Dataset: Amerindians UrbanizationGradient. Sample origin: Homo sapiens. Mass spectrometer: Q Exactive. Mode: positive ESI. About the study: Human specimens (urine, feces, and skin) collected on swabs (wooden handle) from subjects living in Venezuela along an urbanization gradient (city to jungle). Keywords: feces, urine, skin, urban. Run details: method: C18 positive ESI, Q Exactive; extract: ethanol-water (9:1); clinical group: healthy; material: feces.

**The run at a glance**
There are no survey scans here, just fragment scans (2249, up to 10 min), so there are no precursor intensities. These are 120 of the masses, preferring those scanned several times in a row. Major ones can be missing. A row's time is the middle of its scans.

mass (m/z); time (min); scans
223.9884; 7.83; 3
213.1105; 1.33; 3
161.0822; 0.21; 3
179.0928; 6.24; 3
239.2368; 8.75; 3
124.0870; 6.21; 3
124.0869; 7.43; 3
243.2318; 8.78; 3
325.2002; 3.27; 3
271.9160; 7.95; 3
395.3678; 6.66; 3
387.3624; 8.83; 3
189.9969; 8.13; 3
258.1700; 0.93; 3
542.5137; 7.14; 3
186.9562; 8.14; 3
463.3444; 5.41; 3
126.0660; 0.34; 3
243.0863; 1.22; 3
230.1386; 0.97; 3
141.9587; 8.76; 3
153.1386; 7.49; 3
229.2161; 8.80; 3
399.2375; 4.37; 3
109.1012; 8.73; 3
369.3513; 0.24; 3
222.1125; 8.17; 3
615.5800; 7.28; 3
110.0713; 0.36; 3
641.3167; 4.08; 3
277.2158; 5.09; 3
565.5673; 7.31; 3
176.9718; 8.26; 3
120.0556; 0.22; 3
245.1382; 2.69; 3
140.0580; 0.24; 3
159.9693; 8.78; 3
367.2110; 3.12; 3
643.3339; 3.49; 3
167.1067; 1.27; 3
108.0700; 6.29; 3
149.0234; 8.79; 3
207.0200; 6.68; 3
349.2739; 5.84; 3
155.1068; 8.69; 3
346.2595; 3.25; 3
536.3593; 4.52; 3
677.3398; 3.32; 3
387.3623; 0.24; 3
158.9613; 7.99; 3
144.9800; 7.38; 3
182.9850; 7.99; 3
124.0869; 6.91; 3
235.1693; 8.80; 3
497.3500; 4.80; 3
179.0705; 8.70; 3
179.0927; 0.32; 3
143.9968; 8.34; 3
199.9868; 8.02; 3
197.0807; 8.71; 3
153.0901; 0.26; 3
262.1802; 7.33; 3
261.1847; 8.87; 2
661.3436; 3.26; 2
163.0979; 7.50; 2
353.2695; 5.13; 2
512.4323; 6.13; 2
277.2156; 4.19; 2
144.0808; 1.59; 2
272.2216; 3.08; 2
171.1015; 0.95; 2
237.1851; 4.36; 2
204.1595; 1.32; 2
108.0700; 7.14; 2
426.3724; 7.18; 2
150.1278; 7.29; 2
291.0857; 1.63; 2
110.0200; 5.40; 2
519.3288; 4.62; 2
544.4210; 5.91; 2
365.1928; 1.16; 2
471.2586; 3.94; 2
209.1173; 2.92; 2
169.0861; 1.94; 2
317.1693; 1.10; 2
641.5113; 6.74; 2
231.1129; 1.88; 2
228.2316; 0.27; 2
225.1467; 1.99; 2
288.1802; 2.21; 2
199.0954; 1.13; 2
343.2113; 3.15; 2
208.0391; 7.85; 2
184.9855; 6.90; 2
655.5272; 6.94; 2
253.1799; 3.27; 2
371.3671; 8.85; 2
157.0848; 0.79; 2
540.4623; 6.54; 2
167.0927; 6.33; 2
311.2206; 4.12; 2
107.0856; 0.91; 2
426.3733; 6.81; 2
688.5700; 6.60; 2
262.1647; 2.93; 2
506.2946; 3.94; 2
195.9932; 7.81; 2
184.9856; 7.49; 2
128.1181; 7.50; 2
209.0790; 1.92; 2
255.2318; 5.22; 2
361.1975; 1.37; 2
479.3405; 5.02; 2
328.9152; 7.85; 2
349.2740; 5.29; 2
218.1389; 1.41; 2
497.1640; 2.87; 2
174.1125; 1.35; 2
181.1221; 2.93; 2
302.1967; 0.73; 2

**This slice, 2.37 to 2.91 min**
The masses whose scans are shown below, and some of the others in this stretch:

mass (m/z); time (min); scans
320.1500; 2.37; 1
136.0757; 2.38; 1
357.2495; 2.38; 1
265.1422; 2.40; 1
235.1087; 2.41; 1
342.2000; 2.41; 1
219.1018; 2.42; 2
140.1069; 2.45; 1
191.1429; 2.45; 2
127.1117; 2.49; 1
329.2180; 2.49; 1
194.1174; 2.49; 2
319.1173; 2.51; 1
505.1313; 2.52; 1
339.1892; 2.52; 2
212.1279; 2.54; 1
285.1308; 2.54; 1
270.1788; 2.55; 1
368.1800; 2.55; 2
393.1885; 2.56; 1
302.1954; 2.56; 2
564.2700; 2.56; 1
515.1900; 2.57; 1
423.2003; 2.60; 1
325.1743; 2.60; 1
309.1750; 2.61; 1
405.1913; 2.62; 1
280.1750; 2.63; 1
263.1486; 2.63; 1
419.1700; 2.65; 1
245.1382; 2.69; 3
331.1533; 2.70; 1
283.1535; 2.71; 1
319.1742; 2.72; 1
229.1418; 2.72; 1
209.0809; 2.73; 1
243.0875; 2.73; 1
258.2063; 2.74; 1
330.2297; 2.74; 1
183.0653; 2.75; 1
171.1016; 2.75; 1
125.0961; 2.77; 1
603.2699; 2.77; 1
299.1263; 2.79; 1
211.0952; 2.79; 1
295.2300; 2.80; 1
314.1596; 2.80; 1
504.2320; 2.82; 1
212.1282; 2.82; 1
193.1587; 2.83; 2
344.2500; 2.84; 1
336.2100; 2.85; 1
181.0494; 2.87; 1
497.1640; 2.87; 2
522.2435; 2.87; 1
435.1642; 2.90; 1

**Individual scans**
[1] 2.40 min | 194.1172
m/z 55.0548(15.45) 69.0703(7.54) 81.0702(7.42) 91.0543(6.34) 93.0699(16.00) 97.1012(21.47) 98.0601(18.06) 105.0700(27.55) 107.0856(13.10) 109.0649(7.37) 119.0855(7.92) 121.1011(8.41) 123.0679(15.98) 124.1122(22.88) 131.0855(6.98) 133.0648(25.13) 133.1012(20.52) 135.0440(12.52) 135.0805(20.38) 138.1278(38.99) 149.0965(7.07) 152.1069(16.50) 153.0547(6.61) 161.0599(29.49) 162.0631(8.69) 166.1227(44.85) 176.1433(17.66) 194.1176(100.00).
Ion formula probably C11H16NO2+. (p = 0.74).
Annotated peaks:
194.1176 C11H16NO2+ precursor
166.1227 C10H16NO+ loss of CO
152.1069 C9H14NO+ loss of C2H2O
149.0965 C10H13O+ loss of CH3NO
138.1278 C9H16N+ loss of C2O2
135.0805 C9H11O+ loss of C2H5NO
135.0440 C8H7O2+ loss of C3H9N
133.0648 C9H9O+ loss of C2H7NO
131.0855 C10H11+ loss of CH5NO2
124.1122 C8H14N+ loss of C3H2O2
123.0679 C7H9NO+•
119.0855 C9H11+ loss of C2H5NO2
109.0649 C7H9O+ loss of C4H7NO
107.0856 C8H11+ loss of C3H5NO2
105.0700 C8H9+ loss of C3H7NO2
98.0601 C5H8NO+ loss of C6H8O
97.1012 C7H13+ loss of C4H3NO2
93.0699 C7H9+
91.0543 C7H7+
81.0702 C6H9+
69.0703 C5H9+
55.0548 C4H7+

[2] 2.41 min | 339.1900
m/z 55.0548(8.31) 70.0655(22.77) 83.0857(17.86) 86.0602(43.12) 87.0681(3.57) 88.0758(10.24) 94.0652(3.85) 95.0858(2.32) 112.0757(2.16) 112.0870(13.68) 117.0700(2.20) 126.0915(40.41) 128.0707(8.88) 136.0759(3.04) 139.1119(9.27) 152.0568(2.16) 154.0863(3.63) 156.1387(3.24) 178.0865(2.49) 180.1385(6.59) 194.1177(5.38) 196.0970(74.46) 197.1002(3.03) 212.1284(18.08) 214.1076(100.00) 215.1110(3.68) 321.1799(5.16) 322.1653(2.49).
Candidate ion formulas, none certain: C17H27N2O5+ 0.80. Top candidate: [M+H]+ of C17H26N2O5. If C17H27N2O5+: fragment formulas: 321.1799 C17H25N2O4+, 214.1076 C10H16NO4+, 212.1284 C11H18NO3+, 196.0970 C10H14NO3+, 194.1177 C11H16NO2+, 180.1385 C11H18NO+, 139.1119 C9H15O+, 128.0707 C6H10NO2+, 126.0915 C7H12NO+, 88.0758 C4H10NO+, 86.0602 C4H8NO+, 83.0857 C6H11+, 70.0655 C4H8N+, 55.0548 C4H7+. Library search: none.

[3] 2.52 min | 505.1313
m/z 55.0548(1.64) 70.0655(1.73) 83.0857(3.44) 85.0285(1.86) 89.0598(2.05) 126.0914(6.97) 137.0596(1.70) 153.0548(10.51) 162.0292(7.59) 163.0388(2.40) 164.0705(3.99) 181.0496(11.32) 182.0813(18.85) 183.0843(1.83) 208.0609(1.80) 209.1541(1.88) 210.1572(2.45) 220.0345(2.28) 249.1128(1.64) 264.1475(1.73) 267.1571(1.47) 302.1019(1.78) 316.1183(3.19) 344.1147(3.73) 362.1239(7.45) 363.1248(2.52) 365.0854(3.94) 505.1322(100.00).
Composition C22H26NaO12+; not identified further. A better scan would help confirm this.

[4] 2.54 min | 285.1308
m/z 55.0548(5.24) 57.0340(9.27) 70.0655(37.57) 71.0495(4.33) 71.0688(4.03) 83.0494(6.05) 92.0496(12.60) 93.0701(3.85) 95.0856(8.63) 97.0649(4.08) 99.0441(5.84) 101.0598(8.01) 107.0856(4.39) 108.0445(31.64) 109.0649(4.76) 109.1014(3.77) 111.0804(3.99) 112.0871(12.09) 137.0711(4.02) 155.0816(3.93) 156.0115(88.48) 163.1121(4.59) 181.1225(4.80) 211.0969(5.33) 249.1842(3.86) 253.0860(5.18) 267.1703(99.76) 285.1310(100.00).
Low-mass fragments fit 112.0871 C5H10N3+, 101.0598 C5H9O2+, 95.0856 C7H11+, 92.0496 C6H6N+, 83.0494 C5H7O+, 70.0655 C4H8N+, 57.0340 C3H5O+, 55.0548 C4H7+. No confident formula. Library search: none.

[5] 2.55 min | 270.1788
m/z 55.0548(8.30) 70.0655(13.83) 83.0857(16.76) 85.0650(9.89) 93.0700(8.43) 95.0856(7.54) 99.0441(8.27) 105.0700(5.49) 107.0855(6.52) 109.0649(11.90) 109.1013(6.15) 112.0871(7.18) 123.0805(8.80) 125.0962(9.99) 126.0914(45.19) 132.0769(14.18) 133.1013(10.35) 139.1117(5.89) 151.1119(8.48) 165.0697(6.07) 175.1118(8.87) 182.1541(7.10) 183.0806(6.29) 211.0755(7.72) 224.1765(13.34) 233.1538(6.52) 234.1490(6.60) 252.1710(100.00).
Low-mass fragments fit 85.0650 C5H9O+, 83.0857 C6H11+, 70.0655 C4H8N+, 55.0548 C4H7+. No confident formula. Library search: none.

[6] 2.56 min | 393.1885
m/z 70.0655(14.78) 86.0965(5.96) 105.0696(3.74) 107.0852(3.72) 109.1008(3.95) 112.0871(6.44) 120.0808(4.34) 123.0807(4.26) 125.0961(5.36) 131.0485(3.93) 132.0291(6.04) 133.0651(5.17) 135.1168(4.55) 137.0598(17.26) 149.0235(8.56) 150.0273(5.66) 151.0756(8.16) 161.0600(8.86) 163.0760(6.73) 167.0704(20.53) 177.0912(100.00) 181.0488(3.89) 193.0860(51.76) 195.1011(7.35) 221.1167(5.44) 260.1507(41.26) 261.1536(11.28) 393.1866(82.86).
Low-mass fragments fit 86.0965 C5H12N+, 70.0655 C4H8N+. No confident formula. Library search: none.

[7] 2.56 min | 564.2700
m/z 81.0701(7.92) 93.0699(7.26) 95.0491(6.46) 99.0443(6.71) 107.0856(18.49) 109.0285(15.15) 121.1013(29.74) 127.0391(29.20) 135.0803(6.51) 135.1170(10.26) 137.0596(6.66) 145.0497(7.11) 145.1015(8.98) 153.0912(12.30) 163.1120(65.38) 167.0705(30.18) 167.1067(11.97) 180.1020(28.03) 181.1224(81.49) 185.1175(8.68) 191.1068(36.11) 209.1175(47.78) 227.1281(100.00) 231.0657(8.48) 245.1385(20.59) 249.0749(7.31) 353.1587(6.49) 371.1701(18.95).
Low-mass fragments fit 163.1120 C11H15O+, 145.1015 C11H13+, 135.1170 C10H15+, 109.0285 C6H5O2+, 107.0856 C8H11+, 99.0443 C5H7O2+, 93.0699 C7H9+, 81.0701 C6H9+. No confident formula. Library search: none.

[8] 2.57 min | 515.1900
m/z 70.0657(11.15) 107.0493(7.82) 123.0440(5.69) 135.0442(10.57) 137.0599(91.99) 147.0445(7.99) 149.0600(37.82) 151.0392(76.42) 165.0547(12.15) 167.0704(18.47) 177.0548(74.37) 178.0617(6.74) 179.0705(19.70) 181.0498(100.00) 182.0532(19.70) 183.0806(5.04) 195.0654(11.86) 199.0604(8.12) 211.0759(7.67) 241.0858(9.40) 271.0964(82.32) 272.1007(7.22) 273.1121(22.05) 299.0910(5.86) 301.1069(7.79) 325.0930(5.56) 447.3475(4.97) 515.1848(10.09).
Low-mass fragments fit 107.0493 C7H7O+, 70.0657 C4H8N+. No confident formula. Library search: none.

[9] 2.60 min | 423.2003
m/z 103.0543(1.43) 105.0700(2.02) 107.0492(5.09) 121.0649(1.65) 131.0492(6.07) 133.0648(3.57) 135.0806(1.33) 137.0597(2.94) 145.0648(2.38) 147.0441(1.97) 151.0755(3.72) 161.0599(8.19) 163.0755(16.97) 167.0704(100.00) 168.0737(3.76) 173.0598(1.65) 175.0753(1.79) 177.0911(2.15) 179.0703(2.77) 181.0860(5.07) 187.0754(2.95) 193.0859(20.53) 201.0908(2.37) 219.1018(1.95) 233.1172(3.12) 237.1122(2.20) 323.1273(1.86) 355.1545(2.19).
Tentatively 5,5'-Dimethoxysecoisolariciresinol, COc1cc(CC(CO)C(CO)Cc2cc(OC)c(O)c(OC)c2)cc(OC)c1O (C22H30O8, [M+H]+). (p = 0.56). Class: Dibenzylbutane lignans.
Chance of each structure for C22H30O8 [M+H]+:
5,5'-Dimethoxysecoisolariciresinol, COc1cc(CC(CO)C(CO)Cc2cc(OC)c(O)c(OC)c2)cc(OC)c1O, p=56%
COc1cc(CC(O)C(O)CC(O)CCc2cc(OC)c(O)c(OC)c2)ccc1O, p=4%
something else, p=40%
Annotated peaks:
193.0859 C11H13O3+
181.0860 C10H13O3+
167.0704 C9H11O3+
163.0755 C10H11O2+
161.0599 C10H9O2+
131.0492 C9H7O+
107.0492 C7H7O+

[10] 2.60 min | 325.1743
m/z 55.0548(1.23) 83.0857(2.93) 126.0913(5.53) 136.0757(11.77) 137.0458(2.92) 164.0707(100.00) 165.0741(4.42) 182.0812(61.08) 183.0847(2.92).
Candidate ion formulas, none certain: C16H25N2O5+ 0.16. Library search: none.

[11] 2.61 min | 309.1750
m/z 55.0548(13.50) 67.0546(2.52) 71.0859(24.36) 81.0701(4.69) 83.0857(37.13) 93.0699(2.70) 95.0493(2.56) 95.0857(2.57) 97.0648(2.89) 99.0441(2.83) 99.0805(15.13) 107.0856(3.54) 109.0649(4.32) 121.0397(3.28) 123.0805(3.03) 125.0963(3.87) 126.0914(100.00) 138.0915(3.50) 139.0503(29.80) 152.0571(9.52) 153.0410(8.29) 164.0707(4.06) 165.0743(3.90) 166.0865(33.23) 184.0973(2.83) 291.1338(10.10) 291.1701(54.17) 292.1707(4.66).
Low-mass fragments fit 83.0857 C6H11+, 71.0859 C5H11+, 55.0548 C4H7+. No confident formula. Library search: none.

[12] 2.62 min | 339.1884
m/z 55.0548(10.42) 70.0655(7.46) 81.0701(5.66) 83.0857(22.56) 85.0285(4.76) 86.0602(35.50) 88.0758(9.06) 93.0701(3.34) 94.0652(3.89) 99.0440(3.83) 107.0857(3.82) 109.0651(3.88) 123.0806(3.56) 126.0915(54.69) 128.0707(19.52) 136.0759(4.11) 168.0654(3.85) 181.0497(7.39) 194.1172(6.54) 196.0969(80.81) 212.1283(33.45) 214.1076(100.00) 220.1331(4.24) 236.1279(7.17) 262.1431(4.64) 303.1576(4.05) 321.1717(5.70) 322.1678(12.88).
Low-mass fragments fit 88.0758 C4H10NO+, 86.0602 C4H8NO+, 83.0857 C6H11+, 81.0701 C6H9+, 70.0655 C4H8N+, 55.0548 C4H7+. No confident formula. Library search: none.

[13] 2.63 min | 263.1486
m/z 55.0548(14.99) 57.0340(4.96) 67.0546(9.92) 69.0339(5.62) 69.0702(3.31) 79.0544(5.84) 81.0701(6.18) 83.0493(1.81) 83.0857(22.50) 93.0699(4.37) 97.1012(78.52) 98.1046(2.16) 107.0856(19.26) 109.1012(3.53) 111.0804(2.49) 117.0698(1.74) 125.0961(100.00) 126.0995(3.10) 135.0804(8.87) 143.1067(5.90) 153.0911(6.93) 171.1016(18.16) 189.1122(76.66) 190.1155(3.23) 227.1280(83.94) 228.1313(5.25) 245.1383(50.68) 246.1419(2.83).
Probably MG 9:1;O2, C12H22O6, as [M+H]+. (p = 0.78).
Annotated peaks:
245.1383 C12H21O5+ loss of H2O
227.1280 C12H19O4+ loss of 2 H2O
189.1122 C9H17O4+ loss of C3H6O2
171.1016 C9H15O3+ loss of C3H8O3
153.0911 C9H13O2+
143.1067 C8H15O2+
135.0804 C9H11O+
125.0961 C8H13O+
107.0856 C8H11+
97.1012 C7H13+
93.0699 C7H9+
83.0857 C6H11+
81.0701 C6H9+
79.0544 C6H7+
69.0339 C4H5O+
67.0546 C5H7+
57.0340 C3H5O+
55.0548 C4H7+

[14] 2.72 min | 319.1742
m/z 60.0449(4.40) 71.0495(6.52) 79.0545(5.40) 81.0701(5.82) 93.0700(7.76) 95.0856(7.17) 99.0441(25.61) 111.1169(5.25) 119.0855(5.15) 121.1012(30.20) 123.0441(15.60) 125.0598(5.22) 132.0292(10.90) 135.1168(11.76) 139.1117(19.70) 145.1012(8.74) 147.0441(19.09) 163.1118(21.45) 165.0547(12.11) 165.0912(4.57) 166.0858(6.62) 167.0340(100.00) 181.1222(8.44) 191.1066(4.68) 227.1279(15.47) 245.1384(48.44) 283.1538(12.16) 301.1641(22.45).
Likely formula C15H26O7 ([M+H]+, ion C15H27O7+). A better scan would help confirm this. (p = 0.78).
Annotated peaks:
301.1641 C15H25O6+ loss of H2O
283.1538 C15H23O5+ loss of 2 H2O
245.1384 C12H21O5+ loss of C3H6O2
227.1279 C12H19O4+ loss of C3H8O3
191.1066 C12H15O2+
181.1222 C11H17O2+
167.0340 C8H7O4+
165.0912 C10H13O2+
165.0547 C9H9O3+
163.1118 C11H15O+
147.0441 C9H7O2+
145.1012 C11H13+
139.1117 C9H15O+
135.1168 C10H15+
125.0598 C7H9O2+
123.0441 C7H7O2+
119.0855 C9H11+
111.1169 C8H15+
99.0441 C5H7O2+
95.0856 C7H11+
93.0700 C7H9+
81.0701 C6H9+
79.0545 C6H7+
71.0495 C4H7O+

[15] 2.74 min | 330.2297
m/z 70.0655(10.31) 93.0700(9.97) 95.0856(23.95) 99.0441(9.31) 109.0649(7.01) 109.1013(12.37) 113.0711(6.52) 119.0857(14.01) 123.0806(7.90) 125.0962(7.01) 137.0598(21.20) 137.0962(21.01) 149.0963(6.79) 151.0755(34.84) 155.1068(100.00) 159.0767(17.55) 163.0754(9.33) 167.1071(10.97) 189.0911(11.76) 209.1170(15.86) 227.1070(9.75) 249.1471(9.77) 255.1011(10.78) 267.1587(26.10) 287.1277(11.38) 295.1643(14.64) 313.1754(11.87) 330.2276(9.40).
Low-mass fragments fit 123.0806 C8H11O+, 119.0857 C9H11+, 113.0711 C5H9N2O+, 109.1013 C8H13+, 109.0649 C7H9O+, 95.0856 C7H11+, 93.0700 C7H9+, 70.0655 C4H8N+. No confident formula. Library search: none.

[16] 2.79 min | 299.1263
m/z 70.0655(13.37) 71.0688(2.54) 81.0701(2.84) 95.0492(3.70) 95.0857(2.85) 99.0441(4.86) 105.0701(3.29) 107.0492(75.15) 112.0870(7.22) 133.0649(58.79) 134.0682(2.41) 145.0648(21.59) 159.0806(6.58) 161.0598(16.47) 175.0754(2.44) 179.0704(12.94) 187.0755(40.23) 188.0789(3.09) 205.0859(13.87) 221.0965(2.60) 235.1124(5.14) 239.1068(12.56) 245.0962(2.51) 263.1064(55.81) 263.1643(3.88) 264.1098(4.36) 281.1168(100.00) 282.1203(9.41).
Neutral losses: H2O to 281.1168, 2 H2O to 263.1064. Low-mass fragments fit 112.0870 C5H10N3+, 70.0655 C4H8N+. No confident formula. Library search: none.

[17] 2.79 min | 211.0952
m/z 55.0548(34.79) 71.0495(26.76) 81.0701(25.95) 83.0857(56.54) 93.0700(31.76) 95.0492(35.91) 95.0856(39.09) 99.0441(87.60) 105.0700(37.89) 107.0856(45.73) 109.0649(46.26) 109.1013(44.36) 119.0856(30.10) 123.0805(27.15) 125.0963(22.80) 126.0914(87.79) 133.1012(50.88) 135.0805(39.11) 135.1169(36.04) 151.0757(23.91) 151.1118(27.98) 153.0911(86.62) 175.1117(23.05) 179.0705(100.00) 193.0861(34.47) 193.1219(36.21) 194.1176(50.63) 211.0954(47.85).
Ion formula probably C11H15O4+. (p = 0.79).
Annotated peaks:
211.0954 C11H15O4+ precursor
193.0861 C11H13O3+ loss of H2O
179.0705 C10H11O3+ loss of CH4O
153.0911 C9H13O2+ loss of C2H2O2
151.0757 C9H11O2+ loss of C2H4O2
135.0805 C9H11O+ loss of C2H4O3
125.0963 C8H13O+ loss of C3H2O3
123.0805 C8H11O+ loss of C3H4O3
119.0856 C9H11+ loss of C2H4O4
109.1013 C8H13+
109.0649 C7H9O+
107.0856 C8H11+
105.0700 C8H9+
99.0441 C5H7O2+
95.0856 C7H11+
95.0492 C6H7O+
93.0700 C7H9+
83.0857 C6H11+
81.0701 C6H9+
71.0495 C4H7O+
55.0548 C4H7+

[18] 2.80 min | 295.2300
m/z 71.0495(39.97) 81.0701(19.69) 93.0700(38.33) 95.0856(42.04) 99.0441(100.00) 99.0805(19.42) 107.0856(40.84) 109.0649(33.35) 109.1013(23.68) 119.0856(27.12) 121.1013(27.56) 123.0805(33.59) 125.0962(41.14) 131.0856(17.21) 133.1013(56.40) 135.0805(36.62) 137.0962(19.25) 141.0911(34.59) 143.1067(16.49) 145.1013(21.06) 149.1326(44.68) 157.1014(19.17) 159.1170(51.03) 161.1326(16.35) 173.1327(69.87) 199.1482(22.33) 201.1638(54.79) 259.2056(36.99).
Low-mass fragments fit 95.0856 C7H11+, 93.0700 C7H9+, 81.0701 C6H9+, 71.0495 C4H7O+. No confident formula. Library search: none.

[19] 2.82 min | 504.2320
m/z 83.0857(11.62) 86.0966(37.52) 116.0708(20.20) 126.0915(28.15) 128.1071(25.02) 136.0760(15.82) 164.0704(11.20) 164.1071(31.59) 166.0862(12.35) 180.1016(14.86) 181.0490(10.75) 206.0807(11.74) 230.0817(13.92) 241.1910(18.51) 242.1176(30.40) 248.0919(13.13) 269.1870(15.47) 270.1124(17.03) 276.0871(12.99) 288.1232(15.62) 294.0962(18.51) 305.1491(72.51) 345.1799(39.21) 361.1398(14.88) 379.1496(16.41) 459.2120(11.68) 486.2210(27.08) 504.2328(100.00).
Neutral losses: H2O to 486.2210, CH3NO to 459.2120. Low-mass fragments fit 136.0760 C8H10NO+, 126.0915 C7H12NO+, 116.0708 C5H10NO2+, 86.0966 C5H12N+, 83.0857 C6H11+. Candidate ion formulas, none certain: C25H34N3O8+ 0.08. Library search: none.

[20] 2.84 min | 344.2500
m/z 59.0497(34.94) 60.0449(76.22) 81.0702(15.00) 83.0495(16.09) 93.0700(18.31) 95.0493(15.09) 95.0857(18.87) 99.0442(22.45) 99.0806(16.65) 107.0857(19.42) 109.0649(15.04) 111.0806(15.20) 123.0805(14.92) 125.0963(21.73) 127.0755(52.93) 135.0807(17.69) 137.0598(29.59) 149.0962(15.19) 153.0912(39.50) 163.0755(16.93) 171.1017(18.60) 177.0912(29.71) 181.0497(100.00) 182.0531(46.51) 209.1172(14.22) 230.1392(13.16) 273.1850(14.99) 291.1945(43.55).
Low-mass fragments fit 135.0807 C9H11O+, 125.0963 C8H13O+, 111.0806 C7H11O+, 109.0649 C7H9O+, 107.0857 C8H11+, 99.0806 C6H11O+, 99.0442 C5H7O2+, 95.0857 C7H11+, 95.0493 C6H7O+, 93.0700 C7H9+, 83.0495 C5H7O+, 81.0702 C6H9+, 60.0449 C2H6NO+, 59.0497 C3H7O+. No confident formula. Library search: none.

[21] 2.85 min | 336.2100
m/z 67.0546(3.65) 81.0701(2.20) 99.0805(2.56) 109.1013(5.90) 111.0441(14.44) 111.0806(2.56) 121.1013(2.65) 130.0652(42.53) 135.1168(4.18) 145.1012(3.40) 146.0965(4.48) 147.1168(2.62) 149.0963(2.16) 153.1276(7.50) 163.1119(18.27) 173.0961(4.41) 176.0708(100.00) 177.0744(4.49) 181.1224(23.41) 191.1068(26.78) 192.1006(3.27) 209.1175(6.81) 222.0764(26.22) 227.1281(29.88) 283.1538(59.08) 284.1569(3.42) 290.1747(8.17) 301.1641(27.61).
Low-mass fragments fit 153.1276 C10H17O+, 130.0652 C9H8N+, 109.1013 C8H13+. No confident formula. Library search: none.

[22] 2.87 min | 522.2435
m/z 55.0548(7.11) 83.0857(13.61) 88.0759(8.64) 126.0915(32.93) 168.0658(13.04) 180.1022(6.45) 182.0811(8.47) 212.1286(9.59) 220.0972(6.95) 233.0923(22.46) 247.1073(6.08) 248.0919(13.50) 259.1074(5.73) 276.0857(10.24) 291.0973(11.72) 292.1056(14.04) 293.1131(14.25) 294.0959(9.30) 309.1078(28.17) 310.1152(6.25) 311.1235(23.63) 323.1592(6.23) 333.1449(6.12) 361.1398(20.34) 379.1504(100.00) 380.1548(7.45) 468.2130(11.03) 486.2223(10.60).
Neutral losses: 2 H2O to 486.2223, 3 H2O to 468.2130. Low-mass fragments fit 126.0915 C7H12NO+, 88.0759 C4H10NO+, 83.0857 C6H11+, 55.0548 C4H7+. Candidate ion formulas, none certain: C21H42NNaO10P+ 0.15. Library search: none.

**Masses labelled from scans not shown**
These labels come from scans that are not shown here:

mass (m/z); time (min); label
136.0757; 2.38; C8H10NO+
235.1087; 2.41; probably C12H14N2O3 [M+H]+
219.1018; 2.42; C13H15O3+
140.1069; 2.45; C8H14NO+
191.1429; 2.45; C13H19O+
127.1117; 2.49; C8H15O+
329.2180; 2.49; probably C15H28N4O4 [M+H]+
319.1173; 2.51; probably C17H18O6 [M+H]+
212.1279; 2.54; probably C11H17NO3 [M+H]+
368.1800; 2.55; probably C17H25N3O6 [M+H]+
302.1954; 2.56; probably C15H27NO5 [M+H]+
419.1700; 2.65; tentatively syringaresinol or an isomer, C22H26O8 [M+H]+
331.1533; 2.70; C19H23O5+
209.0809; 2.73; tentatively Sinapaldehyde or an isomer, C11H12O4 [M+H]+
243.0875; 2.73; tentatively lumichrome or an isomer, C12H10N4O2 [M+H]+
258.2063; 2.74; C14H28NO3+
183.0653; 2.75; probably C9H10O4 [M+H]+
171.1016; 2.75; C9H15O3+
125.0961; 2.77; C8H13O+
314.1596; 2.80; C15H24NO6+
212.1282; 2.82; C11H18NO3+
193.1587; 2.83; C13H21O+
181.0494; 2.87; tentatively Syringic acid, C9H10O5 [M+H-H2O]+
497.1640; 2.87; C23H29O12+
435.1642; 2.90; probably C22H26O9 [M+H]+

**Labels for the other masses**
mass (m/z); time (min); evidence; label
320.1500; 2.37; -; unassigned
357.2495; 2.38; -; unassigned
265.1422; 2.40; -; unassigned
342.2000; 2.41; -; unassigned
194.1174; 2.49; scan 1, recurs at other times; tentatively C11H16NO2+ (perhaps background, or a peak's tail)
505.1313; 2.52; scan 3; probably C22H26NaO12+
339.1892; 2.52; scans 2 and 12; unassigned
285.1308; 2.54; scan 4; unassigned
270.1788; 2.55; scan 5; unassigned
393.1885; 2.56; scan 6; unassigned
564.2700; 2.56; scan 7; unassigned
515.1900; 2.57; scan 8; unassigned
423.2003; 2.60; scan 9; tentatively 5,5'-Dimethoxysecoisolariciresinol, C22H30O8 [M+H]+
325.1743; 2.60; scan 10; unassigned
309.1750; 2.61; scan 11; unassigned
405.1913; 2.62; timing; probably [M+H-H2O]+ of the molecule that gives 423.2003 (tentatively 5,5'-Dimethoxysecoisolariciresinol)
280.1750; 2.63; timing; probably [M+NH4]+ of the molecule that gives 263.1486 (likely MG 9:1;O2)
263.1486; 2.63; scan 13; likely MG 9:1;O2, C12H22O6 [M+H]+
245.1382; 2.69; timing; probably [M+H-H2O]+ of the molecule that gives 263.1486 (likely MG 9:1;O2)
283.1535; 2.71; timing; probably [M+H-2H2O]+ of the molecule that gives 319.1742 (C15H26O7)
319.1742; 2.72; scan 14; probably C15H26O7 [M+H]+
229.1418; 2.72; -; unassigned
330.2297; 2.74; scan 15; unassigned
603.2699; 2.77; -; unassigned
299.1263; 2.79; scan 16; unassigned
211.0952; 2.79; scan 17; tentatively C11H15O4+
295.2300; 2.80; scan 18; unassigned
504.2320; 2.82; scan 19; unassigned
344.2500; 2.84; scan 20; unassigned
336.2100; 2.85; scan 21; unassigned
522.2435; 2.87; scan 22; unassigned

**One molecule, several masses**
- At 2.60 min, 2 masses probably come from one molecule, tentatively 5,5'-Dimethoxysecoisolariciresinol (C22H30O8): 423.2003 [M+H]+ and 405.1913 [M+H-H2O]+.
- At 2.63 min, 3 masses probably come from one molecule, likely MG 9:1;O2 (C12H22O6): 263.1486 [M+H]+, 280.1750 [M+NH4]+ and 245.1382 [M+H-H2O]+.
- At 2.72 min, 2 masses probably come from one molecule, C15H26O7: 319.1742 [M+H]+ and 283.1535 [M+H-2H2O]+.